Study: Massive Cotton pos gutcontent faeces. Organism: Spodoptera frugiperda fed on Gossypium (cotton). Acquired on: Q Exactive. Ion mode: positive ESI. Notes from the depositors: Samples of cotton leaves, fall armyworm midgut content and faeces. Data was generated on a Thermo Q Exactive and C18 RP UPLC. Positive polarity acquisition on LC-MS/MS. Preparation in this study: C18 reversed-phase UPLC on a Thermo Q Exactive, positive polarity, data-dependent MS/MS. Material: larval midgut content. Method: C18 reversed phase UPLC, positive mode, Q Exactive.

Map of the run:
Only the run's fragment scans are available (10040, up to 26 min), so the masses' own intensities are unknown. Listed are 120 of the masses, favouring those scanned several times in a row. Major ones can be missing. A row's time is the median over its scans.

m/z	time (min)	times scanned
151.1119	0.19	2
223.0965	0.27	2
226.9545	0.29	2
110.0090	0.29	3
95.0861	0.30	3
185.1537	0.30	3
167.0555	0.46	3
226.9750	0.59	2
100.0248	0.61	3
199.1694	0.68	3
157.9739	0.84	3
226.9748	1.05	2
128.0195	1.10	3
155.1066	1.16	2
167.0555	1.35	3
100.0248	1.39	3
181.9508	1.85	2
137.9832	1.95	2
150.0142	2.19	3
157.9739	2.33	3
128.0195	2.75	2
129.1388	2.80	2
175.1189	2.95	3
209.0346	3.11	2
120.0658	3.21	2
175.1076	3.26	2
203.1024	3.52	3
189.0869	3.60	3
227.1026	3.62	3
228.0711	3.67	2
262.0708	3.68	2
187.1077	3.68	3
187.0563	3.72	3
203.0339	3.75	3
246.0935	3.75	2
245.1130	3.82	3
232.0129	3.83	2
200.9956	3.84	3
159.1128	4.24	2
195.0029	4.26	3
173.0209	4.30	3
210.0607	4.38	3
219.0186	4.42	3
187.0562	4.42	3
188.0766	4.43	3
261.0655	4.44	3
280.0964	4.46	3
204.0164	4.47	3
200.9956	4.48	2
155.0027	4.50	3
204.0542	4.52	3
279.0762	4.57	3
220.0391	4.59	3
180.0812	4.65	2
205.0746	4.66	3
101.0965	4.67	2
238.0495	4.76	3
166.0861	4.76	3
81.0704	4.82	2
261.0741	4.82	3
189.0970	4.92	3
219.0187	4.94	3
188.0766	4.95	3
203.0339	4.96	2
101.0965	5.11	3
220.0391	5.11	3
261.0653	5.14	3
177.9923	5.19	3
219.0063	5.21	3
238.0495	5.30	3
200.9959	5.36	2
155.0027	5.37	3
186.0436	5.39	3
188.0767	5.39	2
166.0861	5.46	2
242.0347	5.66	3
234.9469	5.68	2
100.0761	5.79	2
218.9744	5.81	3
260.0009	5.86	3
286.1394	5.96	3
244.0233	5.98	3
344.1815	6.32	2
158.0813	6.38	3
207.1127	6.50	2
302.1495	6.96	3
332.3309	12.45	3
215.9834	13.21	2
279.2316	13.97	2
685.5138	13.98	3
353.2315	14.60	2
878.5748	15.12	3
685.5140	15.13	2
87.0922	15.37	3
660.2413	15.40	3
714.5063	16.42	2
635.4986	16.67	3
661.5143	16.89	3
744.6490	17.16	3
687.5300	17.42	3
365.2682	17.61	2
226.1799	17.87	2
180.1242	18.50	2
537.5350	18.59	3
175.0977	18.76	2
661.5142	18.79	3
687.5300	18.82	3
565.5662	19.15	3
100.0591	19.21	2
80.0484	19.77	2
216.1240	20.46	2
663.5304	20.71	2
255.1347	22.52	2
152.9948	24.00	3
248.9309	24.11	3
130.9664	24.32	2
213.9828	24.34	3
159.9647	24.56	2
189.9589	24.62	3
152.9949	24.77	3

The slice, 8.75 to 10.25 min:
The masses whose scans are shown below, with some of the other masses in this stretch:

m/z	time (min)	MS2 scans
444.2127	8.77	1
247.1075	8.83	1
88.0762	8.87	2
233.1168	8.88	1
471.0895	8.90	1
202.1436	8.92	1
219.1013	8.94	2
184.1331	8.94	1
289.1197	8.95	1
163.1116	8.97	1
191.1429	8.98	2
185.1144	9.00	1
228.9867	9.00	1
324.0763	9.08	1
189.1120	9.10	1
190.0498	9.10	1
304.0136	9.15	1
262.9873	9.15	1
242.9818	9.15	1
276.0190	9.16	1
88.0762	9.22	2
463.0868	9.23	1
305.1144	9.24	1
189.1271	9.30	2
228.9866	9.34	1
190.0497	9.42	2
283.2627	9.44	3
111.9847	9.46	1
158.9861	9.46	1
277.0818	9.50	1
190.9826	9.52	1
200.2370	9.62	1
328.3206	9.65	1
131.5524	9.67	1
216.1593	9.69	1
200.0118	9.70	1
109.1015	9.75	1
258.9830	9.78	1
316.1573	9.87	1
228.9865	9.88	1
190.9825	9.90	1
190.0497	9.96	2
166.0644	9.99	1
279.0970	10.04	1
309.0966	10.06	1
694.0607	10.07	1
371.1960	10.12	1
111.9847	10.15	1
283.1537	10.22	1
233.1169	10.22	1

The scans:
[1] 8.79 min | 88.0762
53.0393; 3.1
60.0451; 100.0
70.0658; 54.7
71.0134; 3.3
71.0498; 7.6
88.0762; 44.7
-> C4H10NO+; most likely C4H9NO as [M+H]+. No structure assigned. Estimated probability 0.91.
Peak formulas, by exact mass: 60.0451 C2H6NO+ (loss of C2H4); 70.0658 C4H8N+ (loss of H2O); 71.0498 C4H7O+ (loss of NH3); 88.0762 C4H10NO+ (precursor)
Possible structures for C4H9NO [M+H]+ (probability): 0.43 N-ethylacetamide, CCNC(C)=O; 0.06 3-methylazetidin-2-ol, CC1CNC1O; 0.06 1-methylazetidin-2-ol, CN1CCC1O; 0.04 2-methylazetidin-2-ol, CC1(O)CCN1; 0.41 none of these

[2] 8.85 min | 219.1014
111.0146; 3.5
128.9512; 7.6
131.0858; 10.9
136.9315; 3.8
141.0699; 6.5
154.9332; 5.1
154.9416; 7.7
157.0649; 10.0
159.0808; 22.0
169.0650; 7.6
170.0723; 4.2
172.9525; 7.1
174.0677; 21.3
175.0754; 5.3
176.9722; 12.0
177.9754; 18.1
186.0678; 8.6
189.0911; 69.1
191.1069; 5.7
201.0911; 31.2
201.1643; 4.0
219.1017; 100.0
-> Composition C13H15O3+; not identified further. Estimated probability 1.00.
Peak formulas, by exact mass: 131.0858 C10H11+ (loss of C3H4O3); 141.0699 C11H9+ (loss of C2H6O3); 157.0649 C11H9O+ (loss of C2H6O2); 159.0808 C11H11O+ (loss of C2H4O2); 169.0650 C12H9O+; 174.0677 C11H10O2+•; 175.0754 C11H11O2+ (loss of C2H4O); 186.0678 C12H10O2+•; 189.0911 C12H13O2+ (loss of CH2O); 191.1069 C12H15O2+ (loss of CO); 201.0911 C13H13O2+ (loss of H2O); 219.1017 C13H15O3+ (precursor)

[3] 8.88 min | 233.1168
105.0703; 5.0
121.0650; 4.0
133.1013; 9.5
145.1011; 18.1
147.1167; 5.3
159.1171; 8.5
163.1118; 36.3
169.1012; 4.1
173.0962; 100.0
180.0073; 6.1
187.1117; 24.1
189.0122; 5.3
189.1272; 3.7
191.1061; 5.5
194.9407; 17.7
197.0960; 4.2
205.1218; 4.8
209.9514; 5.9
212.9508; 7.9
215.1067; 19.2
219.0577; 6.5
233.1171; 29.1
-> Composition C14H17O3+; not identified further. Estimated probability 1.00.
Peak formulas, by exact mass: 105.0703 C8H9+; 133.1013 C10H13+; 145.1011 C11H13+ (loss of C3H4O3); 147.1167 C11H15+ (loss of C3H2O3); 159.1171 C12H15+ (loss of C2H2O3); 163.1118 C11H15O+ (loss of C3H2O2); 169.1012 C13H13+ (loss of CH2O2 + H2O); 173.0962 C12H13O+ (loss of C2H4O2); 187.1117 C13H15O+ (loss of CH2O2); 197.0960 C14H13O+ (loss of 2 H2O); 215.1067 C14H15O2+ (loss of H2O); 233.1171 C14H17O3+ (precursor)

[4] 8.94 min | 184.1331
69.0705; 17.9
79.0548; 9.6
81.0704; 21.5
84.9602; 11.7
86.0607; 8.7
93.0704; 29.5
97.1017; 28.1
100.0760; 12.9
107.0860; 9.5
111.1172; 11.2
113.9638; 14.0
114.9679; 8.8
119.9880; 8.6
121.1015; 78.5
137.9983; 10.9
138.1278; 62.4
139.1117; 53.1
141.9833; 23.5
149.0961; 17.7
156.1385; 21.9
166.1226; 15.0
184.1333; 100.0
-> Composition C10H18NO2+; not identified further. Estimated probability 1.00.
Peak formulas, by exact mass: 69.0705 C5H9+; 79.0548 C6H7+; 81.0704 C6H9+; 86.0607 C4H8NO+ (loss of C6H10O); 93.0704 C7H9+ (loss of C3H9NO2); 97.1017 C7H13+ (loss of C3H5NO2); 100.0760 C5H10NO+ (loss of C5H8O); 107.0860 C8H11+ (loss of C2H7NO2); 111.1172 C8H15+ (loss of C2H3NO2); 121.1015 C9H13+ (loss of CH5NO2); 138.1278 C9H16N+ (loss of CH2O2); 139.1117 C9H15O+ (loss of CH3NO); 149.0961 C10H13O+ (loss of H2O + NH3); 156.1385 C9H18NO+ (loss of CO); 166.1226 C10H16NO+ (loss of H2O); 184.1333 C10H18NO2+ (precursor)

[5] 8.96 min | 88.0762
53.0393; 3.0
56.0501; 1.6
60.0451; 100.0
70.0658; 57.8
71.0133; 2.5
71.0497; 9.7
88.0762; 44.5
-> C4H10NO+; most likely C4H9NO as [M+H]+. No structure assigned. Estimated probability 0.91.
Peak formulas, by exact mass: 60.0451 C2H6NO+ (loss of C2H4); 70.0658 C4H8N+ (loss of H2O); 71.0497 C4H7O+ (loss of NH3); 88.0762 C4H10NO+ (precursor)
Possible structures for C4H9NO [M+H]+ (probability): 0.43 N-ethylacetamide, CCNC(C)=O; 0.06 3-methylazetidin-2-ol, CC1CNC1O; 0.06 1-methylazetidin-2-ol, CN1CCC1O; 0.04 2-methylazetidin-2-ol, CC1(O)CCN1; 0.41 none of these

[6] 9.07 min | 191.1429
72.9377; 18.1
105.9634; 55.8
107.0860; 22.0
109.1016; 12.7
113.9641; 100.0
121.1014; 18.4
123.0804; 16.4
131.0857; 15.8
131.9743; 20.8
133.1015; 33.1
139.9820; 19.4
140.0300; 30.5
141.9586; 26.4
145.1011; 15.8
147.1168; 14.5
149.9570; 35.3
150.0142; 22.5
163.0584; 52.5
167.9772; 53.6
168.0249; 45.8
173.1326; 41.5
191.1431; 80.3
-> Ion formula probably C13H19O+. Some main peaks are unassigned, so the spectrum may be mixed.

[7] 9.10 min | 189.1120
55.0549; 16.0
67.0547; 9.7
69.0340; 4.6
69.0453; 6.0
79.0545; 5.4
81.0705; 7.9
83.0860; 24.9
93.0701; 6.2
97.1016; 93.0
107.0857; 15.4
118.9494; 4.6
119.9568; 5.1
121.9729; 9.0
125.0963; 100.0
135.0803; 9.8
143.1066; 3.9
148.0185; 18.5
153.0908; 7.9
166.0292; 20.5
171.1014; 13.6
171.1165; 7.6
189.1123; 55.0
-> C9H17O4+; most likely C9H16O4 as [M+H]+. No structure assigned. Estimated probability 0.95.
Peak formulas, by exact mass: 55.0549 C4H7+; 67.0547 C5H7+; 69.0340 C4H5O+; 79.0545 C6H7+; 81.0705 C6H9+; 83.0860 C6H11+; 93.0701 C7H9+; 97.1016 C7H13+ (loss of C2H4O4); 107.0857 C8H11+; 125.0963 C8H13O+ (loss of CH2O2 + H2O); 135.0803 C9H11O+ (loss of 3 H2O); 153.0908 C9H13O2+ (loss of 2 H2O); 171.1014 C9H15O3+ (loss of H2O); 189.1123 C9H17O4+ (precursor)
Possible structures for C9H16O4 [M+H]+ (probability): 0.49 Azelaic acid, O=C(O)CCCCCCCC(=O)O; 0.03 3-ethylheptanedioic acid, CCC(CCCC(=O)O)CC(=O)O; 0.03 3,4-dimethylheptanedioic acid, CC(CCC(=O)O)C(C)CC(=O)O; 0.45 none of these

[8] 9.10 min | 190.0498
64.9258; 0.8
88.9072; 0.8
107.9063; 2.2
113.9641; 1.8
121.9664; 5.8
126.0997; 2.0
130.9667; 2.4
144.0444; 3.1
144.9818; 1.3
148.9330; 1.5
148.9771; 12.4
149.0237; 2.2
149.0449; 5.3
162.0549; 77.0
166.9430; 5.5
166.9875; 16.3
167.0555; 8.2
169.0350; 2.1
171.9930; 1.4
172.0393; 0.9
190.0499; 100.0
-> C10H8NO3+; most likely C10H7NO3 as [M+H]+. No structure assigned. Estimated probability 0.96.
Peak formulas, by exact mass: 144.0444 C9H6NO+ (loss of CH2O2); 162.0549 C9H8NO2+ (loss of CO); 190.0499 C10H8NO3+ (precursor)
Possible structures for C10H7NO3 [M+H]+ (probability): 0.36 Kynurenic acid, O=C(O)c1cc(=O)c2ccccc2[nH]1; 0.21 8-hydroxy-2-quinolinecarboxylic acid, O=C(O)c1ccc2cccc(O)c2n1; 0.43 none of these

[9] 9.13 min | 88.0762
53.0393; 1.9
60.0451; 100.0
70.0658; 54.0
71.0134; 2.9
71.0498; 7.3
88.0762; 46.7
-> C4H10NO+; most likely C4H9NO as [M+H]+. No structure assigned. Estimated probability 0.91.
Peak formulas, by exact mass: 60.0451 C2H6NO+ (loss of C2H4); 70.0658 C4H8N+ (loss of H2O); 71.0498 C4H7O+ (loss of NH3); 88.0762 C4H10NO+ (precursor)
Possible structures for C4H9NO [M+H]+ (probability): 0.43 N-ethylacetamide, CCNC(C)=O; 0.06 3-methylazetidin-2-ol, CC1CNC1O; 0.06 1-methylazetidin-2-ol, CN1CCC1O; 0.04 2-methylazetidin-2-ol, CC1(O)CCN1; 0.41 none of these

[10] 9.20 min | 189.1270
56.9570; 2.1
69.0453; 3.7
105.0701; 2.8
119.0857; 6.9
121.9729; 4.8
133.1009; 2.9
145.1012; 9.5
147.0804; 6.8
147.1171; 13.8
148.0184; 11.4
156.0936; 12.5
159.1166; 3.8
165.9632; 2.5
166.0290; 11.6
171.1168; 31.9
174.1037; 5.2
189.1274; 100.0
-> Composition C13H17O+; not identified further. Estimated probability 0.99.
Peak formulas, by exact mass: 105.0701 C8H9+ (loss of C5H8O); 119.0857 C9H11+ (loss of C4H6O); 133.1009 C10H13+ (loss of C3H4O); 145.1012 C11H13+ (loss of C2H4O); 147.0804 C10H11O+ (loss of C3H6); 147.1171 C11H15+ (loss of C2H2O); 156.0936 C12H12+•; 159.1166 C12H15+ (loss of CH2O); 171.1168 C13H15+ (loss of H2O); 174.1037 C12H14O+•; 189.1274 C13H17O+ (precursor)

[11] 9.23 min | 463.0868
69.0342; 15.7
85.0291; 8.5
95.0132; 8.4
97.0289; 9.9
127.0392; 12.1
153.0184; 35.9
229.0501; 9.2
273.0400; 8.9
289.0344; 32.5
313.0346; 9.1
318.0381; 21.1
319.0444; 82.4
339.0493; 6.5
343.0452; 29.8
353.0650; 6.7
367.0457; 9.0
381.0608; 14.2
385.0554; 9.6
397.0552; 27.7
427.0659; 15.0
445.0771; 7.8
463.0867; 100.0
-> Composition C21H19O12+; not identified further. Estimated probability 1.00.
Peak formulas, by exact mass: 69.0342 C4H5O+; 85.0291 C4H5O2+; 95.0132 C5H3O2+; 97.0289 C5H5O2+; 127.0392 C6H7O3+; 153.0184 C7H5O4+; 229.0501 C13H9O4+; 273.0400 C14H9O6+; 289.0344 C14H9O7+; 313.0346 C16H9O7+; 318.0381 C15H10O8+•; 319.0444 C15H11O8+; 343.0452 C17H11O8+; 367.0457 C19H11O8+; 381.0608 C20H13O8+; 385.0554 C19H13O9+ (loss of C2H6O3); 397.0552 C20H13O9+; 427.0659 C21H15O10+ (loss of 2 H2O); 445.0771 C21H17O11+ (loss of H2O); 463.0867 C21H19O12+ (precursor)

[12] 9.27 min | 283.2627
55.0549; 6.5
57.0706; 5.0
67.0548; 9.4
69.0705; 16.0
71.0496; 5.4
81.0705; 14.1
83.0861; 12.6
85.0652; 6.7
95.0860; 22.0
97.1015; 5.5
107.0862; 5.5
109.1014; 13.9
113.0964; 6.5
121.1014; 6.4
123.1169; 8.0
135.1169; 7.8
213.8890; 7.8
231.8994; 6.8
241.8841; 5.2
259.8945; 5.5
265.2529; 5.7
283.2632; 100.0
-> Composition C18H35O2+; not identified further. Estimated probability 1.00.
Peak formulas, by exact mass: 55.0549 C4H7+; 57.0706 C4H9+; 67.0548 C5H7+; 69.0705 C5H9+; 71.0496 C4H7O+; 81.0705 C6H9+; 83.0861 C6H11+; 85.0652 C5H9O+; 95.0860 C7H11+; 97.1015 C7H13+; 107.0862 C8H11+; 109.1014 C8H13+; 113.0964 C7H13O+; 121.1014 C9H13+; 123.1169 C9H15+; 135.1169 C10H15+; 265.2529 C18H33O+ (loss of H2O); 283.2632 C18H35O2+ (precursor)

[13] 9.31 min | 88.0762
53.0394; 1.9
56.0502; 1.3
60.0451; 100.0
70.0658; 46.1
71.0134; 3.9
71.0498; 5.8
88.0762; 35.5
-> C4H10NO+; most likely C4H9NO as [M+H]+. No structure assigned. Estimated probability 0.91.
Peak formulas, by exact mass: 60.0451 C2H6NO+ (loss of C2H4); 70.0658 C4H8N+ (loss of H2O); 71.0498 C4H7O+ (loss of NH3); 88.0762 C4H10NO+ (precursor)
Possible structures for C4H9NO [M+H]+ (probability): 0.43 N-ethylacetamide, CCNC(C)=O; 0.06 3-methylazetidin-2-ol, CC1CNC1O; 0.06 1-methylazetidin-2-ol, CN1CCC1O; 0.04 2-methylazetidin-2-ol, CC1(O)CCN1; 0.41 none of these

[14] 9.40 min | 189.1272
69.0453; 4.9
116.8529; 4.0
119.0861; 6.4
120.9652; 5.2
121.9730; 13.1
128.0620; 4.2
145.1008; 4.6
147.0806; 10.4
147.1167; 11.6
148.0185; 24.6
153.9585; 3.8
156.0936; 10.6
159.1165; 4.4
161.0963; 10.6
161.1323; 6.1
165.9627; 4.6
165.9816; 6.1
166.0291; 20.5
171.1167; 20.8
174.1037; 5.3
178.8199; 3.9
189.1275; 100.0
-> Composition C13H17O+; not identified further.

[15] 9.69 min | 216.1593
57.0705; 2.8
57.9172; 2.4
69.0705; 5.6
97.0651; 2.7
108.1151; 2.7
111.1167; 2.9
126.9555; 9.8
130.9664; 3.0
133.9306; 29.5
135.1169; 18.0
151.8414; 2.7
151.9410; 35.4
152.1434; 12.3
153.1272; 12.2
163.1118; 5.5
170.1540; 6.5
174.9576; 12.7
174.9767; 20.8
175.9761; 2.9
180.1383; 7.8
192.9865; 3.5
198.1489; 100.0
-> C11H22NO3+; most likely C11H21NO3 as [M+H]+. No structure assigned. Estimated probability 0.93.
Peak formulas, by exact mass: 69.0705 C5H9+; 135.1169 C10H15+; 152.1434 C10H18N+ (loss of CH2O2 + H2O); 153.1272 C10H17O+ (loss of CH5NO2); 163.1118 C11H15O+ (loss of 2 H2O + NH3); 170.1540 C10H20NO+ (loss of CH2O2); 180.1383 C11H18NO+ (loss of 2 H2O); 198.1489 C11H20NO2+ (loss of H2O)
Possible structures for C11H21NO3 [M+H]+ (probability): 0.12 11-amino-11-oxoundecanoic acid, NC(=O)CCCCCCCCCC(=O)O (in silico); 0.88 none of these

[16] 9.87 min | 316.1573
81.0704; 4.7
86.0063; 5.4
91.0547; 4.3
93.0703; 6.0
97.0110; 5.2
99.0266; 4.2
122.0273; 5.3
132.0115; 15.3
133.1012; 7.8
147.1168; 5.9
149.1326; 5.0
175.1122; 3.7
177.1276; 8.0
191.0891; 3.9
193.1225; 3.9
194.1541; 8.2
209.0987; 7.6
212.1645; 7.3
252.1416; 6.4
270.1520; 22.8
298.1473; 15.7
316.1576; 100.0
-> C15H26NO4S+; most likely C15H25NO4S as [M+H]+. No structure assigned. Estimated probability 0.77.
Peak formulas, by exact mass: 81.0704 C6H9+; 86.0063 C3H4NS+; 91.0547 C7H7+; 93.0703 C7H9+; 97.0110 C5H5S+; 99.0266 C5H7S+; 122.0273 C3H8NO2S+; 132.0115 C4H6NO2S+; 133.1012 C10H13+; 147.1168 C11H15+; 149.1326 C11H17+; 175.1122 C12H15O+; 177.1276 C12H17O+; 191.0891 C12H15S+; 193.1225 C12H17O2+; 194.1541 C12H20NO+; 212.1645 C12H22NO2+; 252.1416 C14H22NOS+ (loss of CH2O2 + H2O); 270.1520 C14H24NO2S+ (loss of CH2O2); 298.1473 C15H24NO3S+ (loss of H2O); 316.1576 C15H26NO4S+ (precursor)
Possible structures for C15H25NO4S [M+H]+ (probability): 0.11 O=C(O)CCCCCCC=CCCC1NC(C(=O)O)CS1 (in silico); 0.89 none of these

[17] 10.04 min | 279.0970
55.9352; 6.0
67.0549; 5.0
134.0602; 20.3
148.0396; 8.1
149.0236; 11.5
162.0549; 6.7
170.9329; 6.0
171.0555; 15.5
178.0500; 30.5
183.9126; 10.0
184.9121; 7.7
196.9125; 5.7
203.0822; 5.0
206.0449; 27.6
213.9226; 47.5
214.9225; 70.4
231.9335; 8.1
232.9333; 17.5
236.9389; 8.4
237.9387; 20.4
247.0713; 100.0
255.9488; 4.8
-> Ion formula probably C13H15N2O5+. Estimated probability 0.59.
Peak formulas, by exact mass: 67.0549 C5H7+; 134.0602 C8H8NO+; 148.0396 C8H6NO2+; 149.0236 C8H5O3+; 162.0549 C9H8NO2+; 171.0555 C10H7N2O+; 178.0500 C9H8NO3+; 203.0822 C11H11N2O2+ (loss of C2H4O3); 206.0449 C10H8NO4+ (loss of C3H7NO); 247.0713 C12H11N2O4+ (loss of CH4O)

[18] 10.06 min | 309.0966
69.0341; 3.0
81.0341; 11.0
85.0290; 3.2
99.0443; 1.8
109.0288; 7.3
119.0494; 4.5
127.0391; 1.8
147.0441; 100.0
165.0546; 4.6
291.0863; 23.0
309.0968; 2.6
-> Composition C15H17O7+; not identified further. Estimated probability 1.00.
Peak formulas, by exact mass: 81.0341 C5H5O+; 109.0288 C6H5O2+; 119.0494 C8H7O+; 147.0441 C9H7O2+; 165.0546 C9H9O3+; 291.0863 C15H15O6+ (loss of H2O); 309.0968 C15H17O7+ (precursor)

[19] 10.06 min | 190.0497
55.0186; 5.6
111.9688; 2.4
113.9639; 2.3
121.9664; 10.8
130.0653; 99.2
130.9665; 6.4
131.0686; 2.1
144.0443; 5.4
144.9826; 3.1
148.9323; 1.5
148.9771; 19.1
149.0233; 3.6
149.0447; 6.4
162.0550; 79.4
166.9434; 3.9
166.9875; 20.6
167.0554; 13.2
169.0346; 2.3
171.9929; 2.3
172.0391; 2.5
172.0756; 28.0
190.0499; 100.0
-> C10H8NO3+; most likely C10H7NO3 as [M+H]+. No structure assigned. Estimated probability 0.93.
Peak formulas, by exact mass: 55.0186 C3H3O+; 144.0443 C9H6NO+ (loss of CH2O2); 162.0550 C9H8NO2+ (loss of CO); 190.0499 C10H8NO3+ (precursor)
Possible structures for C10H7NO3 [M+H]+ (probability): 0.10 Kynurenic acid, O=C(O)c1cc(=O)c2ccccc2[nH]1; 0.10 8-hydroxy-2-quinolinecarboxylic acid, O=C(O)c1ccc2cccc(O)c2n1; 0.80 none of these

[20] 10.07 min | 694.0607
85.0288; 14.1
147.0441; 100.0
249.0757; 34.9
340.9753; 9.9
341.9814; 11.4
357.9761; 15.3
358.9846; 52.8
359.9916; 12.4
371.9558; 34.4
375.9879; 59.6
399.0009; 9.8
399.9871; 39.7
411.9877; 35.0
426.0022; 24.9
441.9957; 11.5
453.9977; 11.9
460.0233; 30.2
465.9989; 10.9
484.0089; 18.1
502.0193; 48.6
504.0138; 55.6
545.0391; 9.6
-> Low-mass fragments fit 85.0288 C4H5O2+.

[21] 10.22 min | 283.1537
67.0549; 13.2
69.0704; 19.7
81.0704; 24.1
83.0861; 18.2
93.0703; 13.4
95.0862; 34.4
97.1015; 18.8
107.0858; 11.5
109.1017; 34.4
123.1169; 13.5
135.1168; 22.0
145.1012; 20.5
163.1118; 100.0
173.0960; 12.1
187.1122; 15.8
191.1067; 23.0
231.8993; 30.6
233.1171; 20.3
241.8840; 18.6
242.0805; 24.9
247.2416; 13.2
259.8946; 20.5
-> C15H23O5+; most likely C15H22O5 as [M+H]+. No structure assigned. Estimated probability 0.93.
Peak formulas, by exact mass: 67.0549 C5H7+; 69.0704 C5H9+; 81.0704 C6H9+; 83.0861 C6H11+; 93.0703 C7H9+; 95.0862 C7H11+; 97.1015 C7H13+; 107.0858 C8H11+; 109.1017 C8H13+; 123.1169 C9H15+; 135.1168 C10H15+; 145.1012 C11H13+; 163.1118 C11H15O+; 173.0960 C12H13O+; 187.1122 C13H15O+; 191.1067 C12H15O2+ (loss of C3H8O3); 233.1171 C14H17O3+

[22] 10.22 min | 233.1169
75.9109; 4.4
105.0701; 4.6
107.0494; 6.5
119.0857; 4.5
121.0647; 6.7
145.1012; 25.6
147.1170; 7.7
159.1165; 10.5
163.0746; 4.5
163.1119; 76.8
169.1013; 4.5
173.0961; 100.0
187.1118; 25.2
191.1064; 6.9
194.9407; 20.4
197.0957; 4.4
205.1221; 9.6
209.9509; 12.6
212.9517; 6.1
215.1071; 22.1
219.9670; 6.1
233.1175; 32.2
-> Composition C14H17O3+; not identified further. Estimated probability 1.00.
Peak formulas, by exact mass: 105.0701 C8H9+; 107.0494 C7H7O+; 119.0857 C9H11+; 121.0647 C8H9O+; 145.1012 C11H13+ (loss of C3H4O3); 147.1170 C11H15+ (loss of C3H2O3); 159.1165 C12H15+ (loss of C2H2O3); 163.1119 C11H15O+ (loss of C3H2O2); 169.1013 C13H13+ (loss of CH2O2 + H2O); 173.0961 C12H13O+ (loss of C2H4O2); 187.1118 C13H15O+ (loss of CH2O2); 191.1064 C12H15O2+ (loss of C2H2O); 205.1221 C13H17O2+ (loss of CO); 215.1071 C14H15O2+ (loss of H2O); 233.1175 C14H17O3+ (precursor)

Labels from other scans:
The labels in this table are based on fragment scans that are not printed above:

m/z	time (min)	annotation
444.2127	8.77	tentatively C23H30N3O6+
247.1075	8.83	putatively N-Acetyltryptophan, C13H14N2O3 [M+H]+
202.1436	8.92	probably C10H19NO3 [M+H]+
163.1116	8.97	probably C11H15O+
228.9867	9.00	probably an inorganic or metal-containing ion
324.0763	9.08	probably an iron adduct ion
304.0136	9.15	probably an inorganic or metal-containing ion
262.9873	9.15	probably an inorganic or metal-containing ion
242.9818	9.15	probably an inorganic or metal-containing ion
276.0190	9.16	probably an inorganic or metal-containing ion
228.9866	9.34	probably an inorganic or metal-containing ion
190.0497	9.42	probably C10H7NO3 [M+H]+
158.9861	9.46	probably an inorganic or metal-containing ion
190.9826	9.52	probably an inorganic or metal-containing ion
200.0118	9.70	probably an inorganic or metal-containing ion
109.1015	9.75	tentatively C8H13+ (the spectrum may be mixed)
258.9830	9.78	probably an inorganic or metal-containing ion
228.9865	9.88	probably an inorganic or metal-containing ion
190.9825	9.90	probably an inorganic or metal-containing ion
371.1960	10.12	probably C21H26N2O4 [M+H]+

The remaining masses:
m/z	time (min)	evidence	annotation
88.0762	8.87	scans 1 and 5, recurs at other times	probably C4H9NO [M+H]+ (perhaps background, or a peak's tail)
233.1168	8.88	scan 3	C14H17O3+
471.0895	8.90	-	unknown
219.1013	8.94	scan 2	C13H15O3+
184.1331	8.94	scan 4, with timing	probably [M+H-H2O]+ of the molecule that gives 202.1436 (C10H19NO3)
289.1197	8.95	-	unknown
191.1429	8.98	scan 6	tentatively C13H19O+ (the spectrum may be mixed)
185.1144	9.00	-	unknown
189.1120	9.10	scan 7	probably C9H16O4 [M+H]+
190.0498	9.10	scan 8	probably C10H7NO3 [M+H]+
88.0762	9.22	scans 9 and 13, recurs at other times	probably C4H9NO [M+H]+ (perhaps background, or a peak's tail)
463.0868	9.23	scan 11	C21H19O12+
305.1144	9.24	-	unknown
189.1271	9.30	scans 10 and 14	C13H17O+
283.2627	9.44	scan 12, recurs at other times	C18H35O2+ (perhaps background, or a peak's tail)
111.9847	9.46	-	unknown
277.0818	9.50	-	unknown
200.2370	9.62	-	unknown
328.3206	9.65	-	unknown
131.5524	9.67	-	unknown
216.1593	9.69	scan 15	probably C11H21NO3 [M+H]+
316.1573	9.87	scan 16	probably C15H25NO4S [M+H]+
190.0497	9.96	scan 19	probably C10H7NO3 [M+H]+
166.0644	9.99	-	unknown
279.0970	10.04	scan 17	tentatively C13H15N2O5+
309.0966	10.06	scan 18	C15H17O7+
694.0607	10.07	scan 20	unknown
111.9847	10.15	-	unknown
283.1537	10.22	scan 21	probably C15H22O5 [M+H]+
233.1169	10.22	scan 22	C14H17O3+

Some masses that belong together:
- At 8.92 min, 2 masses probably come from one molecule, C10H19NO3: 202.1436 [M+H]+ and 184.1331 [M+H-H2O]+.